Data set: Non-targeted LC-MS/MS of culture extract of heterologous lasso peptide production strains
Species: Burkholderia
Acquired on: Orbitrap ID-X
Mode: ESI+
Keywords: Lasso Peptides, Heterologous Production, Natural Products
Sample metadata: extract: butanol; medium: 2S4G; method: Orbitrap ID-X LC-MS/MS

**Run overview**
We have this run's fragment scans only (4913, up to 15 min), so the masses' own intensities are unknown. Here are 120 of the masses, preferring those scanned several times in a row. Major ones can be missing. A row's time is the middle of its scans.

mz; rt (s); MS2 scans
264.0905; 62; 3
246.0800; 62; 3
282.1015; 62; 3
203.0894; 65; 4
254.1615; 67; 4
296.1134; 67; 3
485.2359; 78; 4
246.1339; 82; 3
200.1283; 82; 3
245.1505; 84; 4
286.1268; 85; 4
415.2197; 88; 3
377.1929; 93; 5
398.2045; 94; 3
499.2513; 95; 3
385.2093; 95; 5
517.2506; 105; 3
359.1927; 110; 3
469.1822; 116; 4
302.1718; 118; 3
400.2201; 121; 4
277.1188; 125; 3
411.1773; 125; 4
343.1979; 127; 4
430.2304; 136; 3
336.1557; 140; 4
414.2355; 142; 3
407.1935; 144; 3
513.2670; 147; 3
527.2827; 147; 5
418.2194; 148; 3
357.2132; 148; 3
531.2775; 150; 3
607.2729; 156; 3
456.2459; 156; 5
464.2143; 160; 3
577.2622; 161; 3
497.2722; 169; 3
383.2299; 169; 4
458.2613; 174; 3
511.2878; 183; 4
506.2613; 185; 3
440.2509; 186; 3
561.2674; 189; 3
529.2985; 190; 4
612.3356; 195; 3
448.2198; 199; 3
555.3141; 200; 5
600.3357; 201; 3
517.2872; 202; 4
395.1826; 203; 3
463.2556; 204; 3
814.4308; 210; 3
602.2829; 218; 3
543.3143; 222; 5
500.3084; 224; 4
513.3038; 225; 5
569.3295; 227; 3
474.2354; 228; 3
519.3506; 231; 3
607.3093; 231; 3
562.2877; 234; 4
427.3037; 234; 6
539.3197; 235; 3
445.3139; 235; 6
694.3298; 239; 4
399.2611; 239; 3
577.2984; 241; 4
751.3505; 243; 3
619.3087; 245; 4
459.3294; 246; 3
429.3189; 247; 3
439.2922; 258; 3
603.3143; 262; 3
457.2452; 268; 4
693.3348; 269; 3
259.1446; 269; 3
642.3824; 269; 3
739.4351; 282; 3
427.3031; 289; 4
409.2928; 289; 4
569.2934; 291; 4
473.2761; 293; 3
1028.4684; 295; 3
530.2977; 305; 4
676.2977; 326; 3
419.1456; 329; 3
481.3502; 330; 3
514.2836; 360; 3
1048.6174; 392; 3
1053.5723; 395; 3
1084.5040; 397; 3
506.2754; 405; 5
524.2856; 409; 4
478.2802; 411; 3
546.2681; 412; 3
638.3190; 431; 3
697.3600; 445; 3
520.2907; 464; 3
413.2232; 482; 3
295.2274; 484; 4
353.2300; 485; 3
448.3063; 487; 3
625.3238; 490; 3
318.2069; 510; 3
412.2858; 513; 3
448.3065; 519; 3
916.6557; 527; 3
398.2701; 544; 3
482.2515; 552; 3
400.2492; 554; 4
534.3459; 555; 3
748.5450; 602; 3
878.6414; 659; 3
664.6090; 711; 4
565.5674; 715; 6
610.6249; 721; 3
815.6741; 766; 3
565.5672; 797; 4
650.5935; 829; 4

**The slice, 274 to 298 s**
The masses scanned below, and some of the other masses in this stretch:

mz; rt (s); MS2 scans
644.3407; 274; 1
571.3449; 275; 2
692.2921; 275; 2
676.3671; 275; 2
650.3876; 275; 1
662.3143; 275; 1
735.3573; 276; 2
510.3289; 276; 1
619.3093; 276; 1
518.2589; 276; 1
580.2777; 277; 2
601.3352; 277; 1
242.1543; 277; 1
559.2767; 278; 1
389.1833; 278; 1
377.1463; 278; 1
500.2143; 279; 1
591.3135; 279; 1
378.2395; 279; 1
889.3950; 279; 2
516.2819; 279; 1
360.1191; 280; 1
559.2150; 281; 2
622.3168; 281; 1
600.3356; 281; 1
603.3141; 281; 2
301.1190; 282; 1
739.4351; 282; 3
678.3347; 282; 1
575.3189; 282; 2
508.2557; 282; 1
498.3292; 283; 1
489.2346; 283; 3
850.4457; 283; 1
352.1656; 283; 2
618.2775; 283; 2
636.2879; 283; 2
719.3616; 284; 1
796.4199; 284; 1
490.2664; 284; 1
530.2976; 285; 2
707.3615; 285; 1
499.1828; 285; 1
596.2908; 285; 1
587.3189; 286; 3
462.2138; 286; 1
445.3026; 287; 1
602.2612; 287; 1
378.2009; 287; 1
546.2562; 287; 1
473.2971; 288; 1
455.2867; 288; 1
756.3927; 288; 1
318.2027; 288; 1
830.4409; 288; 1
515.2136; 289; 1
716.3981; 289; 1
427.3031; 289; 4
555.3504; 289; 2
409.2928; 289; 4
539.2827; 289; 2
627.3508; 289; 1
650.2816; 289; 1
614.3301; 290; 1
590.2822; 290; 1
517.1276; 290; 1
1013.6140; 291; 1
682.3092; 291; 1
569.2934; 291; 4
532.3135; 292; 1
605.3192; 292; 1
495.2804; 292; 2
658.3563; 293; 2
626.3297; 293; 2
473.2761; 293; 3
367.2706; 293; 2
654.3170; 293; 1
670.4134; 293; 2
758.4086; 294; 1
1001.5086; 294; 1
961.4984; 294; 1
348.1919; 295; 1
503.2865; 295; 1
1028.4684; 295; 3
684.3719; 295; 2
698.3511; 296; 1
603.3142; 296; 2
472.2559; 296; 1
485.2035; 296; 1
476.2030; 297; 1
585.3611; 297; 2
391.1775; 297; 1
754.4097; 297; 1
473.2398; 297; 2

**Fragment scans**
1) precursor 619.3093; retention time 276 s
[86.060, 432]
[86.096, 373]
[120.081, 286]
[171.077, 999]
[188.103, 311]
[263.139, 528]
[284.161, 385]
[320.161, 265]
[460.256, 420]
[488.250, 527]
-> Likely formula C29H42N6O9 ([M+H]+, ion C29H43N6O9+). Class: Carboxylic acids and derivatives.
Peak formulas, by exact mass: 86.060 = C4H8NO+; 86.096 = C5H12N+; 120.081 = C8H10N+; 171.077 = C7H11N2O3+; 188.103 = C7H14N3O3+; 263.139 = C14H19N2O3+; 284.161 = C13H22N3O4+; 320.161 = C16H22N3O4+; 488.250 = C24H34N5O6+
Structure candidates for C29H42N6O9 [M+H]+, most likely first: CC(C)CC(NC(=O)CNC(=O)C1CC(O)CN1C(=O)C(Cc1ccccc1)NC(=O)CN)C(=O)N1CC(O)CC1C(=O)O (in silico) 0.12; CCC(C)C(NC(=O)CNC(=O)C1CC(O)CN1C(=O)C(Cc1ccccc1)NC(=O)CN)C(=O)N1CC(O)CC1C(=O)O (in silico) 0.03; other 0.85

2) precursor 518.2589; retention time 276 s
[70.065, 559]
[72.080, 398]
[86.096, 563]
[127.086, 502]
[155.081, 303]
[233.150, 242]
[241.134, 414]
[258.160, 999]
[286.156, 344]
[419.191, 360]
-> Likely formula C23H37N5O7 ([M+Na]+, ion C23H37N5NaO7+). Another ion of the same compound would help confirm this.
Peak formulas, by exact mass: 70.065 = C4H8N+; 72.080 = C4H10N+; 86.096 = C5H12N+; 127.086 = C6H11N2O+; 155.081 = C7H11N2O2+; 233.150 = C10H21N2O4+; 241.134 = C15H17N2O+; 258.160 = C15H20N3O+; 286.156 = C16H20N3O2+

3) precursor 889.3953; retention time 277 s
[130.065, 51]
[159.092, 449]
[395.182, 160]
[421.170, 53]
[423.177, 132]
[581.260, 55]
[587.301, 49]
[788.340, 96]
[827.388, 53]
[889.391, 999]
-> Fragments with one fitting formula: 159.092 C10H11N2+, 130.065 C9H8N+. Commonly read as 159.092 (tryptophan immonium), though other structures fit.

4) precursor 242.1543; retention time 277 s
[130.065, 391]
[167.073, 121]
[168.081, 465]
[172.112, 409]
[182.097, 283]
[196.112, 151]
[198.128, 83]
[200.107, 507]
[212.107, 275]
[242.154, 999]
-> Composition C16H20NO+; not identified further.
Peak formulas, by exact mass: 130.065 = C9H8N+; 167.073 = C12H9N+•; 168.081 = C12H10N+ loss of C4H10O; 172.112 = C12H14N+ loss of C4H6O; 182.097 = C13H12N+ loss of C3H8O; 196.112 = C14H14N+ loss of C2H6O; 198.128 = C14H16N+ loss of C2H4O; 200.107 = C13H14NO+ loss of C3H6; 212.107 = C14H14NO+ loss of C2H6; 242.154 = C16H20NO+ precursor

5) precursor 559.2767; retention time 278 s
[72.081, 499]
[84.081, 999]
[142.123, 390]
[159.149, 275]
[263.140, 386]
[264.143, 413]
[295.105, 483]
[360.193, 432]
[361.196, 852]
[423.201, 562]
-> Tentative composition C28H39N4O8+.
Peak formulas, by exact mass: 72.081 = C4H10N+; 84.081 = C5H10N+; 142.123 = C8H16NO+; 159.149 = C8H19N2O+; 263.140 = C14H19N2O3+; 361.196 = C16H29N2O7+; 423.201 = C22H31O8+

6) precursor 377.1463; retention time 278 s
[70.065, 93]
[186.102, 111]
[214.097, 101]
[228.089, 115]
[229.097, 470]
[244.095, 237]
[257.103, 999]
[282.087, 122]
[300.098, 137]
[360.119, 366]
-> Likely Riboflavin, Cc1cc2nc3c(=O)[nH]c(=O)nc-3n(CC(O)C(O)C(O)CO)c2cc1C (C17H20N4O6, [M+H]+). Class: Pteridines and derivatives.
Peak formulas, by exact mass: 70.065 = C4H8N+; 186.102 = C11H12N3+; 214.097 = C12H12N3O+; 228.089 = C13H12N2O2+•; 229.097 = C13H13N2O2+; 244.095 = C12H12N4O2+•; 282.087 = C15H12N3O3+; 300.098 = C15H14N3O4+ loss of C2H7NO2; 360.119 = C17H18N3O6+ loss of NH3
Structure candidates for C17H20N4O6 [M+H]+, most likely first: Riboflavin, Cc1cc2nc3c(=O)[nH]c(=O)nc-3n(CC(O)C(O)C(O)CO)c2cc1C 0.82; other 0.18

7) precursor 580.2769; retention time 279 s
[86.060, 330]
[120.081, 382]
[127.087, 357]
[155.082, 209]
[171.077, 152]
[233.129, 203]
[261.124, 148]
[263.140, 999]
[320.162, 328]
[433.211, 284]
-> Likely formula C30H37N5O7 ([M+H]+, ion C30H38N5O7+).
Peak formulas, by exact mass: 86.060 = C4H8NO+; 120.081 = C8H10N+; 127.087 = C6H11N2O+; 155.082 = C7H11N2O2+; 171.077 = C7H11N2O3+; 233.129 = C13H17N2O2+; 261.124 = C14H17N2O3+; 263.140 = C14H19N2O3+; 320.162 = C16H22N3O4+
Structure candidates for C30H37N5O7 [M+H]+, most likely first: NC(Cc1ccccc1)C(=O)N1CC(O)CC1C(=O)NCC(=O)N1CCCC1C(=O)NC(Cc1ccccc1)C(=O)O (in silico) 0.20; NC(Cc1ccccc1)C(=O)N1CCC(O)C1C(=O)NCC(=O)N1CCCC1C(=O)NC(Cc1ccccc1)C(=O)O (in silico) 0.03; other 0.77

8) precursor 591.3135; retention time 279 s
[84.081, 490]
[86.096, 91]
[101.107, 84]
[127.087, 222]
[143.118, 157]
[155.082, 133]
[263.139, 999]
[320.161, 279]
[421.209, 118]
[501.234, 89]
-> Likely formula C28H42N6O8 ([M+H]+, ion C28H43N6O8+).
Peak formulas, by exact mass: 84.081 = C5H10N+; 86.096 = C5H12N+; 101.107 = C5H13N2+; 127.087 = C6H11N2O+; 143.118 = C7H15N2O+; 155.082 = C7H11N2O2+; 263.139 = C14H19N2O3+; 320.161 = C16H22N3O4+; 421.209 = C20H29N4O6+; 501.234 = C25H33N4O7+ loss of C3H10N2O

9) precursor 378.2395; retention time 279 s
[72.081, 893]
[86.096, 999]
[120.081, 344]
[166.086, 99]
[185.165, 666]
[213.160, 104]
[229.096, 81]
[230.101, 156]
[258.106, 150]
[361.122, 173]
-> Likely formula C20H31N3O4 ([M+H]+, ion C20H32N3O4+). Class: Polypeptides.
Peak formulas, by exact mass: 72.081 = C4H10N+; 86.096 = C5H12N+; 120.081 = C8H10N+; 166.086 = C9H12NO2+; 185.165 = C10H21N2O+; 213.160 = C11H21N2O2+
Structure candidates for C20H31N3O4 [M+H]+, most likely first: Val-Leu-Phe, CC(C)CC(NC(=O)C(N)C(C)C)C(=O)NC(Cc1ccccc1)C(=O)O 0.19; Val-Ile-Phe, CCC(C)C(NC(=O)C(N)C(C)C)C(=O)NC(Cc1ccccc1)C(=O)O 0.08; other 0.73

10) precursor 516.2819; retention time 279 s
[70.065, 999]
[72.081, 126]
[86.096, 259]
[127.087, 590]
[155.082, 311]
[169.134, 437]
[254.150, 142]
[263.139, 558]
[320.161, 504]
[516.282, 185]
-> Likely formula C26H37N5O6 ([M+H]+, ion C26H38N5O6+). Class: Polypeptides.
Peak formulas, by exact mass: 70.065 = C4H8N+; 72.081 = C4H10N+; 86.096 = C5H12N+; 127.087 = C6H11N2O+; 155.082 = C7H11N2O2+; 169.134 = C9H17N2O+; 254.150 = C12H20N3O3+; 263.139 = C14H19N2O3+; 320.161 = C16H22N3O4+; 516.282 = C26H38N5O6+ precursor
Structure candidates for C26H37N5O6 [M+H]+, most likely first: CC(C)C(NC(=O)C1CCCN1)C(=O)NCC(=O)N1CCCC1C(=O)NC(Cc1ccccc1)C(=O)O (in silico) 0.17; other 0.83

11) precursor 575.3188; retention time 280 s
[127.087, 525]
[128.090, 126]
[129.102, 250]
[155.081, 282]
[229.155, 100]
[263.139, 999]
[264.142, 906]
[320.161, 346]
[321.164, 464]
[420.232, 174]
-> Likely formula C28H42N6O7 ([M+H]+, ion C28H43N6O7+). Class: Polypeptides.
Peak formulas, by exact mass: 127.087 = C6H11N2O+; 129.102 = C6H13N2O+; 155.081 = C7H11N2O2+; 229.155 = C11H21N2O3+; 263.139 = C14H19N2O3+; 320.161 = C16H22N3O4+; 420.232 = C16H32N6O7+•
Structure candidates for C28H42N6O7 [M+H]+, most likely first: CC(C)C(NC(=O)CN)C(=O)NC(C(=O)NCC(=O)N1CCCC1C(=O)NC(Cc1ccccc1)C(=O)O)C(C)C (in silico) 0.13; CC(C)C(N)C(=O)NCC(=O)NC(C(=O)NCC(=O)N1CCCC1C(=O)NC(Cc1ccccc1)C(=O)O)C(C)C (in silico) 0.04; other 0.83

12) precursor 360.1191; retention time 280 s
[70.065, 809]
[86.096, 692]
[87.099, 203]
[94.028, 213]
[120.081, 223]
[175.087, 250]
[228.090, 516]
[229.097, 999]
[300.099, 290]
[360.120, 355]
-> Comes out with scan 6, and the two masses fit one molecule, C17H20N4O6, as [M+H]+ there and [M+H-NH3]+ here. So this ion is probably C17H18N3O6+.
Peak formulas, by exact mass: 70.065 = C4H8N+; 86.096 = C5H12N+; 94.028 = C5H4NO+; 120.081 = C8H10N+; 175.087 = C10H11N2O+; 228.090 = C13H12N2O2+•; 229.097 = C13H13N2O2+; 300.099 = C15H14N3O4+ loss of C2H4O2; 360.120 = C17H18N3O6+ precursor

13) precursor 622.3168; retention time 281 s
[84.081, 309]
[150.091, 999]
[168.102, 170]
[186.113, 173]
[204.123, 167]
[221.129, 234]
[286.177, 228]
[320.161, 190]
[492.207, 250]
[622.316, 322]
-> Tentative formulas, best first: C31H48N3O8S+ 0.63. If C31H48N3O8S+: assigned product ions: 492.207 C25H34NO7S+, 320.161 C16H22N3O4+, 286.177 C13H24N3O4+, 221.129 C12H17N2O2+, 204.123 C9H18NO4+, 186.113 C9H16NO3+, 168.102 C9H14NO2+, 150.091 C9H12NO+, 84.081 C5H10N+.

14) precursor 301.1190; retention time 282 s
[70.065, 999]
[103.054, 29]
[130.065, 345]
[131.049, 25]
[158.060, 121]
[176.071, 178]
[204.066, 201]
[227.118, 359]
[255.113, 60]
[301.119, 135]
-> Likely formula C16H16N2O4 ([M+H]+, ion C16H17N2O4+).
Peak formulas, by exact mass: 70.065 = C4H8N+; 130.065 = C9H8N+; 158.060 = C10H8NO+; 176.071 = C10H10NO2+; 204.066 = C11H10NO3+ loss of C5H7NO; 227.118 = C14H15N2O+ loss of C2H2O3; 255.113 = C15H15N2O2+ loss of CH2O2; 301.119 = C16H17N2O4+ precursor

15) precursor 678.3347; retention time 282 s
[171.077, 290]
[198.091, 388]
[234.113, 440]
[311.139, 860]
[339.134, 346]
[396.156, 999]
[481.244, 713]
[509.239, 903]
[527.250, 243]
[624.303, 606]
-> Neutral losses: 3 H2O to 624.303. Fragments with one fitting formula: 171.077 C7H11N2O3+. Tentative formulas, best first: C32H48N5O11+ 0.12.

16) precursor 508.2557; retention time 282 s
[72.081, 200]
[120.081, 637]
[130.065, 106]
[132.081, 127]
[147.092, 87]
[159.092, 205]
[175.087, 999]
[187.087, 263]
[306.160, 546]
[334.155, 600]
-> Likely formula C27H33N5O5 ([M+H]+, ion C27H34N5O5+). Class: Polypeptides.
Peak formulas, by exact mass: 72.081 = C4H10N+; 120.081 = C8H10N+; 130.065 = C9H8N+; 132.081 = C9H10N+; 147.092 = C9H11N2+; 159.092 = C10H11N2+; 175.087 = C10H11N2O+; 187.087 = C11H11N2O+; 306.160 = C19H20N3O+; 334.155 = C20H20N3O2+
Structure candidates for C27H33N5O5 [M+H]+, most likely first: CC(C)C(NC(=O)C(Cc1c[nH]c2ccccc12)NC(=O)C(N)Cc1ccccc1)C(=O)NCC(=O)O (in silico) 0.19; other 0.81

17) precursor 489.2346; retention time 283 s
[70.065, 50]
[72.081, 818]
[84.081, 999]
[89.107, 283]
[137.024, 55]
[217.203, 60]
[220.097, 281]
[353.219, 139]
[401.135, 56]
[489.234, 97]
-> Likely Cepaciachelin, NCCCCNC(=O)C(CCCCNC(=O)c1cccc(O)c1O)NC(=O)c1cccc(O)c1O (C24H32N4O7, [M+H]+). Class: Benzene and substituted derivatives.
Peak formulas, by exact mass: 70.065 = C4H8N+; 72.081 = C4H10N+ (*CCCCN); 84.081 = C5H10N+; 89.107 = C4H13N2+ (*NCCCCN); 137.024 = C7H5O3+ (*C(=O)c1cccc(O)c1O); 217.203 = C10H25N4O+; 220.097 = C12H14NO3+; 353.219 = C17H29N4O4+; 401.135 = C20H21N2O7+ (*C(=O)C(CCCCNC(=O)c1cccc(O)c1O)NC(=O)c1cccc(O)c1O); 489.234 = C24H33N4O7+ precursor
Structure candidates for C24H32N4O7 [M+H]+, most likely first: Cepaciachelin, NCCCCNC(=O)C(CCCCNC(=O)c1cccc(O)c1O)NC(=O)c1cccc(O)c1O 0.73; other 0.27

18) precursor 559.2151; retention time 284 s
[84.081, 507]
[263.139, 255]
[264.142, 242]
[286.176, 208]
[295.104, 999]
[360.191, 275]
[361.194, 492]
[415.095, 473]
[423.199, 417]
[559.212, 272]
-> Fragments with one fitting formula: 84.081 C5H10N+. Commonly read as 84.081 (lysine or pipecolate immonium), though other structures fit.

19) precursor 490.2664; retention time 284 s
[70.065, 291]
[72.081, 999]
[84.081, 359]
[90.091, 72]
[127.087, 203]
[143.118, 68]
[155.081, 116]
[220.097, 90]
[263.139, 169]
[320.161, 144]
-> Likely formula C24H35N5O6 ([M+H]+, ion C24H36N5O6+). Class: Polypeptides.
Peak formulas, by exact mass: 70.065 = C4H8N+; 72.081 = C4H10N+; 84.081 = C5H10N+; 90.091 = C4H12NO+; 127.087 = C6H11N2O+; 143.118 = C7H15N2O+; 155.081 = C7H11N2O2+; 220.097 = C12H14NO3+; 263.139 = C14H19N2O3+; 320.161 = C16H22N3O4+

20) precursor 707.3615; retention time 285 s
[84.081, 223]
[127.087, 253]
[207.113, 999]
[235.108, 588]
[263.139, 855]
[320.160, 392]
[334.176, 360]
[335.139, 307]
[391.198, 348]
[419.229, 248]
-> Fragments with one fitting formula: 127.087 C6H11N2O+, 84.081 C5H10N+. Commonly read as 84.081 (lysine or pipecolate immonium), though other structures fit.

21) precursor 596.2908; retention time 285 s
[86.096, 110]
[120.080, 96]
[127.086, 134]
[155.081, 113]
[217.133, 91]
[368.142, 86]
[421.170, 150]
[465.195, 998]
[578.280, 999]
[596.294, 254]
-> Neutral losses: H2O to 578.280. Fragments with one fitting formula: 120.080 C8H10N+, 86.096 C5H12N+.

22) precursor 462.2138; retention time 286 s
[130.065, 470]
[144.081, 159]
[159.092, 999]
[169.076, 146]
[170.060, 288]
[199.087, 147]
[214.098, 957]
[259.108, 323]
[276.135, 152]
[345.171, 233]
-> Likely formula C25H27N5O4 ([M+H]+, ion C25H28N5O4+). Class: Polypeptides.
Peak formulas, by exact mass: 130.065 = C9H8N+; 144.081 = C10H10N+; 159.092 = C10H11N2+; 169.076 = C11H9N2+; 170.060 = C11H8NO+; 199.087 = C12H11N2O+; 214.098 = C12H12N3O+; 259.108 = C14H15N2O3+; 276.135 = C14H18N3O3+; 345.171 = C21H21N4O+
Structure candidates for C25H27N5O4 [M+H]+, most likely first: CC(NC(=O)C(Cc1c[nH]c2ccccc12)NC(=O)C(N)Cc1c[nH]c2ccccc12)C(=O)O 0.50; other 0.50

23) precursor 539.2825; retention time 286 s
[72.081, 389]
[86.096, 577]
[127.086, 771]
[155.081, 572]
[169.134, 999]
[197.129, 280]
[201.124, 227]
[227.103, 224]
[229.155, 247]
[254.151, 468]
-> Likely formula C24H38N6O8 ([M+H]+, ion C24H39N6O8+).
Peak formulas, by exact mass: 72.081 = C4H10N+; 86.096 = C5H12N+; 127.086 = C6H11N2O+; 155.081 = C7H11N2O2+; 169.134 = C9H17N2O+; 197.129 = C10H17N2O2+; 201.124 = C9H17N2O3+; 227.103 = C10H15N2O4+; 229.155 = C11H21N2O3+; 254.151 = C12H20N3O3+

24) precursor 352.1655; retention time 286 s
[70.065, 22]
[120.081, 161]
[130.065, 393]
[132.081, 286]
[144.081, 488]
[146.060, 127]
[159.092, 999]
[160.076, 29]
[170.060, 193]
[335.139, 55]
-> Trp-Phe, C20H21N3O3, [M+H]+, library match (level 2). SMILES N(C(=O)C(N)Cc1c[nH]c2ccccc12)C(Cc1ccccc1)C(=O)O.
Peak formulas, by exact mass: 120.081 = C8H10N+ phenylalanine immonium; 130.065 = C9H8N+ indolylmethyl (quinolinium); 132.081 = C9H10N+ (*Cc1c[nH]c2ccccc12); 144.081 = C10H10N+; 146.060 = C9H8NO+; 159.092 = C10H11N2+ tryptophan immonium; 160.076 = C10H10NO+; 170.060 = C11H8NO+; 335.139 = C20H19N2O3+ loss of NH3

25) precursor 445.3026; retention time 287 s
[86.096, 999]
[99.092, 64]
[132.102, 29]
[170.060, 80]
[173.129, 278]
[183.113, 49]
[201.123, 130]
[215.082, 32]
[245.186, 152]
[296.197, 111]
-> Likely formula C21H40N4O6 ([M+H]+, ion C21H41N4O6+).
Peak formulas, by exact mass: 86.096 = C5H12N+; 99.092 = C5H11N2+; 170.060 = C11H8NO+; 173.129 = C8H17N2O2+; 183.113 = C9H15N2O2+; 201.123 = C9H17N2O3+; 245.186 = C12H25N2O3+; 296.197 = C15H26N3O3+

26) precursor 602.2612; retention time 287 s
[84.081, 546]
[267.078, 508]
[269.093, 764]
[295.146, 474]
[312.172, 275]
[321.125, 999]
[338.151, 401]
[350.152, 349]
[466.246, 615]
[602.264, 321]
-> Likely formula C32H35N5O7 ([M+H]+, ion C32H36N5O7+).
Peak formulas, by exact mass: 84.081 = C5H10N+; 267.078 = C15H11N2O3+; 321.125 = C22H15N3+•; 602.264 = C32H36N5O7+ precursor

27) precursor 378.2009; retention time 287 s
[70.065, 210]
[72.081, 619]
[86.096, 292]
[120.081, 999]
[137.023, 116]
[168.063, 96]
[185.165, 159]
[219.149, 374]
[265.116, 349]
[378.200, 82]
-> Fragments with one fitting formula: 120.081 C8H10N+, 86.096 C5H12N+, 72.081 C4H10N+, 70.065 C4H8N+. Commonly read as 120.081 (phenylalanine immonium), 86.096 (leucine or isoleucine immonium), 70.065 (proline immonium), though other structures fit.

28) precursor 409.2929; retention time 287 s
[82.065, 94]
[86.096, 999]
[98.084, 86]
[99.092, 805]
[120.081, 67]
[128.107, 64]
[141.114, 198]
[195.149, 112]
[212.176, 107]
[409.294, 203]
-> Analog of leupeptin (CC(=O)NC(CC(C)C)C(=O)NC(CC(C)C)C(=O)NC(C=O)CCCN=C(N)N); mass difference -18.0106, -H2O. Ion formula C20H37N6O3+. Most simply water lost: an anhydro form, or an in-source dehydration ion of the same compound, position undetermined. The link is tentative.
Peak formulas, by exact mass: 82.065 = C5H8N+; 86.096 = C5H12N+; 99.092 = C5H11N2+; 128.107 = C7H14NO+; 141.114 = C6H13N4+; 195.149 = C11H19N2O+; 212.176 = C11H22N3O+; 409.294 = C20H37N6O3+ precursor

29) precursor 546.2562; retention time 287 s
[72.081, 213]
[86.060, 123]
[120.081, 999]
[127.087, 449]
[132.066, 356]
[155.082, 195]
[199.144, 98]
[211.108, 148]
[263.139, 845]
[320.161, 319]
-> Likely formula C26H35N5O8 ([M+H]+, ion C26H36N5O8+).
Peak formulas, by exact mass: 72.081 = C4H10N+; 86.060 = C4H8NO+; 120.081 = C8H10N+; 127.087 = C6H11N2O+; 132.066 = C5H10NO3+; 155.082 = C7H11N2O2+; 199.144 = C10H19N2O2+; 211.108 = C10H15N2O3+; 263.139 = C14H19N2O3+; 320.161 = C16H22N3O4+

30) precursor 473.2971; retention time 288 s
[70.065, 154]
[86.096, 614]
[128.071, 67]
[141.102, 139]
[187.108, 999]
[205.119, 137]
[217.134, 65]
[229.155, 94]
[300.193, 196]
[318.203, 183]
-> Likely formula C22H40N4O7 ([M+H]+, ion C22H41N4O7+). Class: Carboxylic acids and derivatives.
Peak formulas, by exact mass: 70.065 = C4H8N+; 86.096 = C5H12N+; 128.071 = C6H10NO2+; 141.102 = C7H13N2O+; 187.108 = C8H15N2O3+; 205.119 = C8H17N2O4+; 217.134 = C13H17N2O+; 229.155 = C11H21N2O3+; 300.193 = C14H26N3O4+; 318.203 = C14H28N3O5+

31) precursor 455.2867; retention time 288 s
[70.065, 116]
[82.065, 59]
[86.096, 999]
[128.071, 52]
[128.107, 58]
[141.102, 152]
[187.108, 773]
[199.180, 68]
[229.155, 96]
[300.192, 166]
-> Elutes with scan 30, and together they fit one molecule, C22H40N4O7, as [M+H]+ there and [M+H-H2O]+ here. So this ion is probably C22H39N4O6+.
Peak formulas, by exact mass: 70.065 = C4H8N+; 82.065 = C5H8N+; 86.096 = C5H12N+; 128.071 = C6H10NO2+; 128.107 = C7H14NO+; 141.102 = C7H13N2O+; 187.108 = C8H15N2O3+; 199.180 = C11H23N2O+; 229.155 = C11H21N2O3+; 300.192 = C14H26N3O4+

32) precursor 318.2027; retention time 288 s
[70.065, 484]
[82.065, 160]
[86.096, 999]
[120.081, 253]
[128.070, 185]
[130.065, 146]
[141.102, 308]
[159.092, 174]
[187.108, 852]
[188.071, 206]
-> Tentative composition C14H28N3O5+.
Peak formulas, by exact mass: 70.065 = C4H8N+; 82.065 = C5H8N+; 86.096 = C5H12N+; 120.081 = C8H10N+; 128.070 = C6H10NO2+; 130.065 = C9H8N+; 141.102 = C7H13N2O+; 159.092 = C10H11N2+; 187.108 = C8H15N2O3+
Structure candidates for C14H27N3O5 [M+H]+, most likely first: Leu-Val-Ser, CC(C)CC(N)C(=O)NC(C(=O)NC(CO)C(=O)O)C(C)C 0.14; Ile-Ser-Val, CCC(C)C(N)C(=O)NC(CO)C(=O)NC(C(=O)O)C(C)C 0.09; Leu-Ser-Val, CC(C)CC(N)C(=O)NC(CO)C(=O)NC(C(=O)O)C(C)C 0.08; other 0.69

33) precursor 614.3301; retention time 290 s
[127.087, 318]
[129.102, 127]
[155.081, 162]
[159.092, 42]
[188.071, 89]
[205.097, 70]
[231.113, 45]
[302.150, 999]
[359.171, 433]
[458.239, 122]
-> Likely formula C30H43N7O7 ([M+H]+, ion C30H44N7O7+). Class: Polypeptides.
Peak formulas, by exact mass: 127.087 = C6H11N2O+; 129.102 = C6H13N2O+; 155.081 = C7H11N2O2+; 159.092 = C10H11N2+; 188.071 = C11H10NO2+; 205.097 = C11H13N2O2+; 231.113 = C13H15N2O2+; 302.150 = C16H20N3O3+; 359.171 = C18H23N4O4+; 458.239 = C23H32N5O5+

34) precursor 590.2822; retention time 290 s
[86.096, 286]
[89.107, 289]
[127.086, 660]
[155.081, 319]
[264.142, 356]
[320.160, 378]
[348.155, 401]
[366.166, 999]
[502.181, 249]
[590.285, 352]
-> Fragments with one fitting formula: 89.107 C4H13N2+, 86.096 C5H12N+. Commonly read as 86.096 (leucine or isoleucine immonium), though other structures fit.

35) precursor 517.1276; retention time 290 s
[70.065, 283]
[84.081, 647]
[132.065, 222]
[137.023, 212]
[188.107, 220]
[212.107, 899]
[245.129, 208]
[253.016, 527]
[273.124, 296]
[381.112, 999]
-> Fragments with one fitting formula: 132.065 C5H10NO3+, 84.081 C5H10N+, 70.065 C4H8N+. Commonly read as 84.081 (lysine or pipecolate immonium), 70.065 (proline immonium), though other structures fit. Tentative formulas, best first: C18H26N2NaO14+ 0.14.

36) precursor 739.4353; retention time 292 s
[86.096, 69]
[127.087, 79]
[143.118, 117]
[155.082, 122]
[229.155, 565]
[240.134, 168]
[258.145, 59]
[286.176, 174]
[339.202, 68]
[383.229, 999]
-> Fragments with one fitting formula: 155.082 C7H11N2O2+, 143.118 C7H15N2O+, 127.087 C6H11N2O+, 86.096 C5H12N+.

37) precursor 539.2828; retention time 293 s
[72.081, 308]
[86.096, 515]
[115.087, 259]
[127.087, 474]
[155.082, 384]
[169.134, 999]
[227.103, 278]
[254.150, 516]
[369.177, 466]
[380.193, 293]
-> Likely formula C24H38N6O8 ([M+H]+, ion C24H39N6O8+). Class: Carboxylic acids and derivatives.
Peak formulas, by exact mass: 72.081 = C4H10N+; 86.096 = C5H12N+; 115.087 = C5H11N2O+; 127.087 = C6H11N2O+; 155.082 = C7H11N2O2+; 169.134 = C9H17N2O+; 227.103 = C10H15N2O4+; 254.150 = C12H20N3O3+; 369.177 = C16H25N4O6+; 380.193 = C17H26N5O5+

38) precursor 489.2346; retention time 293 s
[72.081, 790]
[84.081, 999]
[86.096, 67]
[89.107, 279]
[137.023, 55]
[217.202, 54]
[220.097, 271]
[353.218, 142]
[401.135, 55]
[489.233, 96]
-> Likely Cepaciachelin, NCCCCNC(=O)C(CCCCNC(=O)c1cccc(O)c1O)NC(=O)c1cccc(O)c1O (C24H32N4O7, [M+H]+). Class: Benzene and substituted derivatives.
Peak formulas, by exact mass: 72.081 = C4H10N+ (*CCCCN); 84.081 = C5H10N+; 86.096 = C5H12N+; 89.107 = C4H13N2+ (*NCCCCN); 137.023 = C7H5O3+ (*C(=O)c1cccc(O)c1O); 217.202 = C10H25N4O+; 220.097 = C12H14NO3+; 353.218 = C17H29N4O4+; 401.135 = C20H21N2O7+ (*C(=O)C(CCCCNC(=O)c1cccc(O)c1O)NC(=O)c1cccc(O)c1O); 489.233 = C24H33N4O7+ precursor
Structure candidates for C24H32N4O7 [M+H]+, most likely first: Cepaciachelin, NCCCCNC(=O)C(CCCCNC(=O)c1cccc(O)c1O)NC(=O)c1cccc(O)c1O 0.73; other 0.27

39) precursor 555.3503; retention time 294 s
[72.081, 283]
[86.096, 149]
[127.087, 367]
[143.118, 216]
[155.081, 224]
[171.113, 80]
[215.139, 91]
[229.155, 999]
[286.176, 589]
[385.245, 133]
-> Likely formula C26H46N6O7 ([M+H]+, ion C26H47N6O7+).
Peak formulas, by exact mass: 72.081 = C4H10N+; 86.096 = C5H12N+; 127.087 = C6H11N2O+; 143.118 = C7H15N2O+; 155.081 = C7H11N2O2+; 171.113 = C8H15N2O2+; 215.139 = C10H19N2O3+; 229.155 = C11H21N2O3+; 286.176 = C13H24N3O4+; 385.245 = C18H33N4O5+

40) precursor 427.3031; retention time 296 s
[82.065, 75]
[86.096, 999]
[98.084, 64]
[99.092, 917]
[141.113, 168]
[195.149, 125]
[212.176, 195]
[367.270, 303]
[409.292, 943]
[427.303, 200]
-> leupeptin, C20H38N6O4, [M+H]+, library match (level 2). SMILES C(C)(C)CC(NC(=O)C(CC(C)C)NC(C)=O)C(=O)NC(C=O)CCCN=C(N)N Regioisomers cannot be ruled out by MS2. Belongs to Organic acids and derivatives / Carboxylic acids and derivatives.
Peak formulas, by exact mass: 82.065 = C5H8N+; 86.096 = C5H12N+; 99.092 = C5H11N2+; 141.113 = C6H13N4+; 195.149 = C11H19N2O+; 212.176 = C11H22N3O+; 367.270 = C19H35N4O3+ loss of CH4N2O; 409.292 = C20H37N6O3+ loss of H2O; 427.303 = C20H39N6O4+ precursor

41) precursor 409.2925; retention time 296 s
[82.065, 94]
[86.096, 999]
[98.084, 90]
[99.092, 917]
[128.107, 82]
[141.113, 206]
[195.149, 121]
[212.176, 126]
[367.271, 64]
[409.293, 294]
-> Appears at about the same time as scan 40, and the two masses fit one molecule, C20H38N6O4, as [M+H]+ there and [M+H-H2O]+ here. That would make the ion C20H37N6O3+.
Peak formulas, by exact mass: 82.065 = C5H8N+; 86.096 = C5H12N+; 99.092 = C5H11N2+; 128.107 = C7H14NO+; 141.113 = C6H13N4+; 195.149 = C11H19N2O+; 212.176 = C11H22N3O+; 367.271 = C19H35N4O3+ loss of CH2N2; 409.293 = C20H37N6O3+ precursor

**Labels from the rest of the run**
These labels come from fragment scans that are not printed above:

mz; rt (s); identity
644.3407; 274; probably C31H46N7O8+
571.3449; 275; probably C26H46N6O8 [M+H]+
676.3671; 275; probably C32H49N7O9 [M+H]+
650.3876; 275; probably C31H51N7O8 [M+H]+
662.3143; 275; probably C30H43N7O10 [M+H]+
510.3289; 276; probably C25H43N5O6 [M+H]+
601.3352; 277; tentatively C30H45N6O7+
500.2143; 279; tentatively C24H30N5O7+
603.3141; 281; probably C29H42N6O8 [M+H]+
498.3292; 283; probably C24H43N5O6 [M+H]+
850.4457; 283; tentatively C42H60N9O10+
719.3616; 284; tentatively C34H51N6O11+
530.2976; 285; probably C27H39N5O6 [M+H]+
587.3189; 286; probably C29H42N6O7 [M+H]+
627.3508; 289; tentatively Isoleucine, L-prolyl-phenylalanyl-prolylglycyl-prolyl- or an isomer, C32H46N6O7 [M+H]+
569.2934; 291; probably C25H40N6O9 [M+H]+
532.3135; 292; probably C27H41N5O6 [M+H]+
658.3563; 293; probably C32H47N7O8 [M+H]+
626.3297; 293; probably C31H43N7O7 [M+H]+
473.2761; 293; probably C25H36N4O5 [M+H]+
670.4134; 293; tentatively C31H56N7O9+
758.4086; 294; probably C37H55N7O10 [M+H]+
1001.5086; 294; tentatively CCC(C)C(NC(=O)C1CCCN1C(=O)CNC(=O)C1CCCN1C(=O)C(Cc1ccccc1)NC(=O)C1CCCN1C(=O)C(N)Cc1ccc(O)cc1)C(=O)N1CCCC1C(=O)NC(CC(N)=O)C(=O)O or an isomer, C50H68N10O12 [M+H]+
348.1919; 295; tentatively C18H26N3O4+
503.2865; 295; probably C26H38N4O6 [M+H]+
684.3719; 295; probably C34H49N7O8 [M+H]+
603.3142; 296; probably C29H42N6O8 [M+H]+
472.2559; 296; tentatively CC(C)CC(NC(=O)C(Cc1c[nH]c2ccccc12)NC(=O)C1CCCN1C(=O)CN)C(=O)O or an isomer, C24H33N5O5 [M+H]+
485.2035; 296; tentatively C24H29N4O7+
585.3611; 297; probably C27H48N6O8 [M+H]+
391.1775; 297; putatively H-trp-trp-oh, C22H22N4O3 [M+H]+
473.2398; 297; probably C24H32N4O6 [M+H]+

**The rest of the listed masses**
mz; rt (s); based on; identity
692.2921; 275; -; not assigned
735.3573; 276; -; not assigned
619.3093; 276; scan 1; probably C29H42N6O9 [M+H]+
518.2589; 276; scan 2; probably C23H37N5O7 [M+Na]+
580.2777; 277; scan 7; probably C30H37N5O7 [M+H]+
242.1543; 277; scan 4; C16H20NO+
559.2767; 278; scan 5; tentatively C28H39N4O8+
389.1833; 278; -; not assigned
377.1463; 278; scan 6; likely Riboflavin, C17H20N4O6 [M+H]+
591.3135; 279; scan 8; probably C28H42N6O8 [M+H]+
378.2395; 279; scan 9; probably C20H31N3O4 [M+H]+
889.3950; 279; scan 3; not assigned
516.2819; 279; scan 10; probably C26H37N5O6 [M+H]+
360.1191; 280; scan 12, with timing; probably [M+H-NH3]+ of the molecule that gives 377.1463 (likely Riboflavin)
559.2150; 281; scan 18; not assigned
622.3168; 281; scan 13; not assigned
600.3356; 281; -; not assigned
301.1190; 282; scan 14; probably C16H16N2O4 [M+H]+
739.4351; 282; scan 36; not assigned
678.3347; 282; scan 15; not assigned
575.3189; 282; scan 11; probably C28H42N6O7 [M+H]+
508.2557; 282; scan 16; probably C27H33N5O5 [M+H]+
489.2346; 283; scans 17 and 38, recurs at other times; likely Cepaciachelin, C24H32N4O7 [M+H]+ (perhaps background, or a peak's tail)
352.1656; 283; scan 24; putatively Trp-Phe, C20H21N3O3 [M+H]+
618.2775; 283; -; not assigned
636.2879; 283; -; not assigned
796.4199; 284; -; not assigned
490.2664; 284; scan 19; probably C24H35N5O6 [M+H]+
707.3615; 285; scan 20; not assigned
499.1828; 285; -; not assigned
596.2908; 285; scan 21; not assigned
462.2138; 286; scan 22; probably C25H27N5O4 [M+H]+
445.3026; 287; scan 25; probably C21H40N4O6 [M+H]+
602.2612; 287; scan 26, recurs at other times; probably C32H35N5O7 [M+H]+ (perhaps background, or a peak's tail)
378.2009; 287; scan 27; not assigned
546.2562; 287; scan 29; probably C26H35N5O8 [M+H]+
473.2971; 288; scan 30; probably C22H40N4O7 [M+H]+
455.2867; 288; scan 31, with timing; probably [M+H-H2O]+ of the molecule that gives 473.2971 (C22H40N4O7)
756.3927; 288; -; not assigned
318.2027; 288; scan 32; tentatively C14H28N3O5+
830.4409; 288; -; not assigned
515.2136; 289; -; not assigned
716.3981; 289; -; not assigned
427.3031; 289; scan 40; putatively leupeptin or an isomer, C20H38N6O4 [M+H]+
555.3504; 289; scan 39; probably C26H46N6O7 [M+H]+
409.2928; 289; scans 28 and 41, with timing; probably [M+H-H2O]+ of the molecule that gives 427.3031 (putatively leupeptin or an isomer)
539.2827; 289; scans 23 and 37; probably C24H38N6O8 [M+H]+
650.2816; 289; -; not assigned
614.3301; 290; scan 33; probably C30H43N7O7 [M+H]+
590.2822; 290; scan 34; not assigned
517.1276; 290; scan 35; not assigned
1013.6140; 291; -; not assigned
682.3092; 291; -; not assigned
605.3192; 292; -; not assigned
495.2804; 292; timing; probably [M+Na]+ of the molecule that gives 473.2971 (C22H40N4O7)
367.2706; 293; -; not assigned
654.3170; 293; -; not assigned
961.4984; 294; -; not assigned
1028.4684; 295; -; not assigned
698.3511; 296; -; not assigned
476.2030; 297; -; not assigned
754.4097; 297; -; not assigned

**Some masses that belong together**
- At 278 s, 2 masses probably come from one molecule, likely Riboflavin (C17H20N4O6): 377.1463 [M+H]+ and 360.1191 [M+H-NH3]+.
- At 288 s, 3 masses probably come from one molecule, C22H40N4O7: 473.2971 [M+H]+, 495.2804 [M+Na]+ and 455.2867 [M+H-H2O]+.
- At 289 s, 2 masses probably come from one molecule, putatively leupeptin or an isomer (C20H38N6O4): 427.3031 [M+H]+ and 409.2928 [M+H-H2O]+.